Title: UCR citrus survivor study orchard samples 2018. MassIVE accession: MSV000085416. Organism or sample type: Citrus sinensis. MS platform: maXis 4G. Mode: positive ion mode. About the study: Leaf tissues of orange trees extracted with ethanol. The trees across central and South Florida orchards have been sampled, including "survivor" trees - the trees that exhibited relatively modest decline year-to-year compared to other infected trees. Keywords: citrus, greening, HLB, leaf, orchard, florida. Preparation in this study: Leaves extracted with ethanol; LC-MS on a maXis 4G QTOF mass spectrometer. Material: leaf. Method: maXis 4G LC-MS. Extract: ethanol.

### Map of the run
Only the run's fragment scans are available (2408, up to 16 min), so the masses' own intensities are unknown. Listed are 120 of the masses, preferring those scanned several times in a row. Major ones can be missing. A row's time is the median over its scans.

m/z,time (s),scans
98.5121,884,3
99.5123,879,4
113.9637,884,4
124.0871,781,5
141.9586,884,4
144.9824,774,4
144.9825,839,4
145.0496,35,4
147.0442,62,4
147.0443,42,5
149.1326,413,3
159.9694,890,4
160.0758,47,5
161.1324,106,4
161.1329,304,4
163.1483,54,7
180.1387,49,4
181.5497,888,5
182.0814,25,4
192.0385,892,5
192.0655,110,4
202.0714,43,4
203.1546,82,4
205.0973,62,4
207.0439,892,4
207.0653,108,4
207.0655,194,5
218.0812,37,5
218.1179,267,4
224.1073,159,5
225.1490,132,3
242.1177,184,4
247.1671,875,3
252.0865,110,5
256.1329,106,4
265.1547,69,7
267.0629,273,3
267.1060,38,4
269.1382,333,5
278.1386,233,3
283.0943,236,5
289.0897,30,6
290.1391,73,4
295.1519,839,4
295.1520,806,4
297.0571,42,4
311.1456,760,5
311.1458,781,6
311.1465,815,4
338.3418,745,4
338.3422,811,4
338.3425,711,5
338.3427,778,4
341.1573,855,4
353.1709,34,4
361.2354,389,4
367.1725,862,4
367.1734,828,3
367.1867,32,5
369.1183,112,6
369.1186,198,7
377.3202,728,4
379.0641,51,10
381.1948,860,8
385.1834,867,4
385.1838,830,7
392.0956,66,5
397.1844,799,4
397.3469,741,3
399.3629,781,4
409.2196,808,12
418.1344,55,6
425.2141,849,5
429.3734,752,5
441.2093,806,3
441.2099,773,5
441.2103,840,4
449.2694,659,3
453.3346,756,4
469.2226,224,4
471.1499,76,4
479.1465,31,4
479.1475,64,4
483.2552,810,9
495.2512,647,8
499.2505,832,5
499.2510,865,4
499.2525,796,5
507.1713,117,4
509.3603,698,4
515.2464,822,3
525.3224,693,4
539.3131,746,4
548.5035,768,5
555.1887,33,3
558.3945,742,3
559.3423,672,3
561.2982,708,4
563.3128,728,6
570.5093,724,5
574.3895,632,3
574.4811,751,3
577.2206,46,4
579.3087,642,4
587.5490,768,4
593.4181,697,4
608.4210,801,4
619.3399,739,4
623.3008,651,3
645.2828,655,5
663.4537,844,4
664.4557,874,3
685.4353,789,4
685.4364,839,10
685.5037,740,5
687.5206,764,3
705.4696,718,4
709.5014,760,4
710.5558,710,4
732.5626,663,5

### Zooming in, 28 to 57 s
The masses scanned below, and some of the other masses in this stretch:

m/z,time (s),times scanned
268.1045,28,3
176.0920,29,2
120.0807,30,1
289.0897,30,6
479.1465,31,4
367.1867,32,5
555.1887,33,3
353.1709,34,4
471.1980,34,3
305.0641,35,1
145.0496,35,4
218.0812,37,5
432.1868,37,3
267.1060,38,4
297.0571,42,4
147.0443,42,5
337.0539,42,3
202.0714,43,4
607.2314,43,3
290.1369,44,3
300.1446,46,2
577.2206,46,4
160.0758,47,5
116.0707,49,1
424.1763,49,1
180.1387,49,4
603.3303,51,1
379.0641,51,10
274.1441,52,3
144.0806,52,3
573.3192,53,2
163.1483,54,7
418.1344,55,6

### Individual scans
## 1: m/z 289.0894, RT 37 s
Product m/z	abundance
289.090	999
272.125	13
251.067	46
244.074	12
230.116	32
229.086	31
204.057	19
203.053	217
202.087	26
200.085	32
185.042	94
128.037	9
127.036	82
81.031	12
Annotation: C10H18NaO8+; most likely C10H18O8 as [M+Na]+. No structure assigned. Estimated probability 0.97.
Structure candidates for C10H18O8 [M+Na]+, most likely first: CC(C)(OC1OC(CO)C(O)C(O)C1O)C(=O)O (50%) | not listed (50%)

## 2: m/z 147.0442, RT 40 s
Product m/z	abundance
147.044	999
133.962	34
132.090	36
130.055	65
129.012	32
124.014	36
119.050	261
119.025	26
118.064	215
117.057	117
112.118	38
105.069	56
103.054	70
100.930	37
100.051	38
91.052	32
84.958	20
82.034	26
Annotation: Mass differences fit CO to 119.050, CO2 to 103.054. Ion formula C9H7O2+; adduct and structure open.

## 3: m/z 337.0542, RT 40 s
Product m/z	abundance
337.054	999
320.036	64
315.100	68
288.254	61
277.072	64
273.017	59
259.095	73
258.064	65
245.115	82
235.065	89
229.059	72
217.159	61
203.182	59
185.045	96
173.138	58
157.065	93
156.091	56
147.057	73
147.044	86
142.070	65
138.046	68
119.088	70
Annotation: Best ion formula, uncertain: C13H14NaO9+. Another ion of the same compound would help confirm this.

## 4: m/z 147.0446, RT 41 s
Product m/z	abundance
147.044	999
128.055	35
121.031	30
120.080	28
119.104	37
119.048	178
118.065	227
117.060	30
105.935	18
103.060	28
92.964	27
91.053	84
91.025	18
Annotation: Mass differences fit CO to 119.048. Formula: undetermined. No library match.

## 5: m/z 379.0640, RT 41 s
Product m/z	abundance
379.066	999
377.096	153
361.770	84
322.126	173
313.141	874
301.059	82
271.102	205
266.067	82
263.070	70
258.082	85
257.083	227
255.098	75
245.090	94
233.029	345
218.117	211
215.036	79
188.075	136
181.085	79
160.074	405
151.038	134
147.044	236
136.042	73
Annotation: Best ion formula, uncertain: C15H16NaO10+. This scan alone may not settle the call.

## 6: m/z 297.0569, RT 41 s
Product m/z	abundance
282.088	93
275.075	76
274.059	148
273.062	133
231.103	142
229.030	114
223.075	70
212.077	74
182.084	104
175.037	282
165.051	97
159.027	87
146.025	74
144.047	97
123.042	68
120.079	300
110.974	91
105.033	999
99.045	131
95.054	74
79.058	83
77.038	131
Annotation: By mass alone: 77.038 C6H5+. Formula candidates: C12H14ClN4OS+ 0.23. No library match.

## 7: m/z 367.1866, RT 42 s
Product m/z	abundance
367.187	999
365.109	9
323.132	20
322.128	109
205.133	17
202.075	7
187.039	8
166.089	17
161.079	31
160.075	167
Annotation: Mass differences fit C2H7N to 322.128, C6H10O5 to 205.133. Tentatively CN(C)CCc1c[nH]c2ccc(OC3OC(CO)C(O)C(O)C3O)cc12 or a related isomer (C18H26N2O6, [M+H]+). Estimated probability 0.54.

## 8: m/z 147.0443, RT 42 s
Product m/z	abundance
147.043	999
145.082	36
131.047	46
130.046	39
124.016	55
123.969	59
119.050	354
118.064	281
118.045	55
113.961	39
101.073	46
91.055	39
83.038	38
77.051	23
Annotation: Mass differences fit CO to 119.050. Ion formula C9H7O2+; adduct and structure open.

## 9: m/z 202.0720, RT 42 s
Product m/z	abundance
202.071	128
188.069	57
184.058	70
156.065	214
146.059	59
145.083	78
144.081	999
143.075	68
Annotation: Best ion formula, uncertain: C8H12NO5+. This scan alone may not settle the call. Much of the strong signal is not assigned to this ion.

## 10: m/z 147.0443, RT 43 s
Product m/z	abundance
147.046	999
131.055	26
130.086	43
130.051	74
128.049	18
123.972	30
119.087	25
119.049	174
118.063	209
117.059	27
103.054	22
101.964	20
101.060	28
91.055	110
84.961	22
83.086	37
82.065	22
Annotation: Mass differences fit CO to 119.049, CO2 to 103.054. By mass alone: 103.054 C8H7+, 91.055 C7H7+, 82.065 C5H8N+. Formula: undetermined. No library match.

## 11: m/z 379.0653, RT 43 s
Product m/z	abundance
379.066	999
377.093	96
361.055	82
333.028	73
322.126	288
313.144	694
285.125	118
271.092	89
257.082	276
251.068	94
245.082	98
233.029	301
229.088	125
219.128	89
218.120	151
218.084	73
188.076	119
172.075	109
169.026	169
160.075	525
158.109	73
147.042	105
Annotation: Mass differences fit H2O to 361.055. Best ion formula, uncertain: C15H21Cl2N2O3S+. This scan alone may not settle the call.

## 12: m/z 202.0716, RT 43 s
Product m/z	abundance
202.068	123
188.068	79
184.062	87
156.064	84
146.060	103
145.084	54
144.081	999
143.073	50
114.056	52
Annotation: Best ion formula, uncertain: C8H12NO5+. This scan alone may not settle the call. Much of the strong signal is not assigned to this ion.

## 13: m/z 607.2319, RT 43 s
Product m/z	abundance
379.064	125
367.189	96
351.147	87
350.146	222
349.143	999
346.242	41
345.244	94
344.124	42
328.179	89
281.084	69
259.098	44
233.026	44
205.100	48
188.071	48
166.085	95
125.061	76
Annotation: C35H36NaO8+; most likely C35H36O8 as [M+Na]+. No structure assigned. This scan alone may not settle the call. Estimated probability 0.78.

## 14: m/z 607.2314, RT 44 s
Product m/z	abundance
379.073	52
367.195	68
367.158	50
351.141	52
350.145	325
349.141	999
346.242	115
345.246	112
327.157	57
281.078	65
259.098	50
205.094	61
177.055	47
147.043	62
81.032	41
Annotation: C35H36NaO8+; most likely C35H36O8 as [M+Na]+. No structure assigned. This scan alone may not settle the call. Estimated probability 0.78.

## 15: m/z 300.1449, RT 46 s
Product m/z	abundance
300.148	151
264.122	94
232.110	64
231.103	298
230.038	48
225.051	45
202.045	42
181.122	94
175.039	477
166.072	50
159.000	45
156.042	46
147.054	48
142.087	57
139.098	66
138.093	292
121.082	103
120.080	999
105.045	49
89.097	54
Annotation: Mass differences fit C6H10O5 to 138.093, C6H12O6 to 120.080. Ion formula C14H22NO6+; adduct and structure open. This scan alone may not settle the call.

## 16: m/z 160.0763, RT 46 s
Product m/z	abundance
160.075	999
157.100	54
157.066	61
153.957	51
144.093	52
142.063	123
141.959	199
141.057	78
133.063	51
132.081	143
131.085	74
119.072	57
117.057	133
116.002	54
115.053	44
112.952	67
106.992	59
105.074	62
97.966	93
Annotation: Mass differences fit CO to 132.081. C10H10NO+; most likely C10H9NO as [M+H]+. No structure assigned.

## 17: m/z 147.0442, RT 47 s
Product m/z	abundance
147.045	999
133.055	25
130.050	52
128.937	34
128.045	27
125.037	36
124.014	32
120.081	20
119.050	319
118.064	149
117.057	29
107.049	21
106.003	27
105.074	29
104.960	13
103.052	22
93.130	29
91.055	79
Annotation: Mass differences fit CO to 119.050. Ion formula C9H7O2+; adduct and structure open. This scan alone may not settle the call. Estimated probability 0.97.

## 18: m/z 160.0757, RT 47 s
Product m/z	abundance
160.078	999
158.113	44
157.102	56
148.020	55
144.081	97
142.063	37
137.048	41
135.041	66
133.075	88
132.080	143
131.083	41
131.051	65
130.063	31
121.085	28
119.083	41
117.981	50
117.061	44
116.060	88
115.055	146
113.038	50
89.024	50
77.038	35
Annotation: Mass differences fit CO to 132.080, CH3NO to 115.055. Formula candidates: C10H10NO+ 0.78. Assuming C10H10NO+: fragments: 132.080 C9H10N+, 115.055 C9H7+, 113.038 C9H5+, 77.038 C6H5+. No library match.

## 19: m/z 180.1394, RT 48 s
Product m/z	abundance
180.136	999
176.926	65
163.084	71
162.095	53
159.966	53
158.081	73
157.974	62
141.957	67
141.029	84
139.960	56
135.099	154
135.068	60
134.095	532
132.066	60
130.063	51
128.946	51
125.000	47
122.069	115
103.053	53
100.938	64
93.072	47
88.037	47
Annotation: Formula: undetermined. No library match.

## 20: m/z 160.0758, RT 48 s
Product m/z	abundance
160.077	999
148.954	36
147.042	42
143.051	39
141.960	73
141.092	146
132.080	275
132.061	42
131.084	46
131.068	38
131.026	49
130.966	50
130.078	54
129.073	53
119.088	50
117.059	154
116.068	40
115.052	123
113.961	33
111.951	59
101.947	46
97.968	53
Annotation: Mass differences fit CO to 132.080. By mass alone: 132.080 C9H10N+. Formula: undetermined. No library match.

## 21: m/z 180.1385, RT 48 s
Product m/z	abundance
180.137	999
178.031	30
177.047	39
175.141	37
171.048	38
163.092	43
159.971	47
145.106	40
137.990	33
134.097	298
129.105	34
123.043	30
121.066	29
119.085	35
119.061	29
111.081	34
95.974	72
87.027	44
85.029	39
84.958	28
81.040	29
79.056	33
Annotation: Mass differences fit C2H6O to 134.097. Best ion formula, uncertain: C11H18NO+.

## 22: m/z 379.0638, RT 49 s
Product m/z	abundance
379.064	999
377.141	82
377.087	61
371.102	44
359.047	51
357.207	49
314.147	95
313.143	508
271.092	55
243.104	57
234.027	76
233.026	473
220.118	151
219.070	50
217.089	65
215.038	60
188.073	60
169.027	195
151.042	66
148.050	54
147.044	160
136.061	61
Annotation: Best ion formula, uncertain: C15H16NaO10+. This scan alone may not settle the call.

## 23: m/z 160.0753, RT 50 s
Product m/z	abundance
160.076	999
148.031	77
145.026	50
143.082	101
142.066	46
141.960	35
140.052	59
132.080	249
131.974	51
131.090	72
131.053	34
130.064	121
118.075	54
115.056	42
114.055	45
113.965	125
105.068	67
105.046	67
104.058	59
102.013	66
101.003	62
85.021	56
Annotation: Mass differences fit CO to 132.080, CH2O to 130.064. Ion formula C10H10NO+; adduct and structure open. This scan alone may not settle the call.

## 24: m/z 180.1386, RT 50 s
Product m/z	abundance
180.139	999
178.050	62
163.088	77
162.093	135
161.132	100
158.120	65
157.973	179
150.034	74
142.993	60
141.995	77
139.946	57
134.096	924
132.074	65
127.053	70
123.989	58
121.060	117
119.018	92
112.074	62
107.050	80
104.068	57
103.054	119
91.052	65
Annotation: Mass differences fit C2H6O to 134.096. Best ion formula, uncertain: C11H18NO+. Estimated probability 0.87.

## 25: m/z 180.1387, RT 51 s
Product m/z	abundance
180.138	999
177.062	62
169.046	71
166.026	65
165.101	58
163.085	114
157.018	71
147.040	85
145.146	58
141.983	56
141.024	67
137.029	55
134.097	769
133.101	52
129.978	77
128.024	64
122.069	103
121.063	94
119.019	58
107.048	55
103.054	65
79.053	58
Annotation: Ion formula C11H18NO+; adduct and structure open. Estimated probability 0.91.

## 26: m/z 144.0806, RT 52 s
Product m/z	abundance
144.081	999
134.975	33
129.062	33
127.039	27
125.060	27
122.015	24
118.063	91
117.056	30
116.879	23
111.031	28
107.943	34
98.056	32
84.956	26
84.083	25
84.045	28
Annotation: Ion formula C10H10N+; adduct and structure open. This scan alone may not settle the call.

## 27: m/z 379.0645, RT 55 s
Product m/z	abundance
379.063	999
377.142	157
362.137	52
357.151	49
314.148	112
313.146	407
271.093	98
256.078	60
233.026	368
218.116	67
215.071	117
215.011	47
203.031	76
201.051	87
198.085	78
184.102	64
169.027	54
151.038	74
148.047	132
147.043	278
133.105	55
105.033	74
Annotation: Best ion formula, uncertain: C15H16NaO10+. This scan alone may not settle the call.

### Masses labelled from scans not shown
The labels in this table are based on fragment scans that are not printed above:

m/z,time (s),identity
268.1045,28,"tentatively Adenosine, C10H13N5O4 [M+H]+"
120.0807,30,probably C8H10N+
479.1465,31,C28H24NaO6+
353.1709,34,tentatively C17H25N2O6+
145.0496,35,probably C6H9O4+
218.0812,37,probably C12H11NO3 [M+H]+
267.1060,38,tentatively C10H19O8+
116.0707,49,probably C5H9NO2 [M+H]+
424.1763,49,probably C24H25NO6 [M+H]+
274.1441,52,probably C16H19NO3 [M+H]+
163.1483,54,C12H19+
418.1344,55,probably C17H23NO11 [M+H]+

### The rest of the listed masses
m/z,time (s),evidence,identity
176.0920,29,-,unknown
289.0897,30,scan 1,probably C10H18O8 [M+Na]+
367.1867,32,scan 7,"tentatively CN(C)CCc1c[nH]c2ccc(OC3OC(CO)C(O)C(O)C3O)cc12 or an isomer, C18H26N2O6 [M+H]+"
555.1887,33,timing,probably [2M+Na]+ of the molecule that gives 289.0897 (C10H18O8)
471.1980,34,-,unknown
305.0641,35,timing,probably [M+K]+ of the molecule that gives 289.0897 (C10H18O8)
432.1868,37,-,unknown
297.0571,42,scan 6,unknown
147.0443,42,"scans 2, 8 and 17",probably C9H7O2+
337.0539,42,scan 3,tentatively C13H14NaO9+
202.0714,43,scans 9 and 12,tentatively C8H12NO5+ (the spectrum may be mixed)
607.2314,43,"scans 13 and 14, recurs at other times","probably C35H36O8 [M+Na]+ (perhaps background, or a peak's tail)"
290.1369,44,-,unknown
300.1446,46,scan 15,probably C14H22NO6+
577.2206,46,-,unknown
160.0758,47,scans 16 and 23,probably C10H9NO [M+H]+
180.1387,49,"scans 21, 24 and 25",tentatively C11H18NO+
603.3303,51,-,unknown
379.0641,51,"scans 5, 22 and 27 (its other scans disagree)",tentatively C15H16NaO10+
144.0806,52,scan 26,probably C10H10N+
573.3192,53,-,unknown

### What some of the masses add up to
- At 30 s, 3 masses probably come from one molecule, C10H18O8: 289.0897 [M+Na]+, 305.0641 [M+K]+ and 555.1887 [2M+Na]+.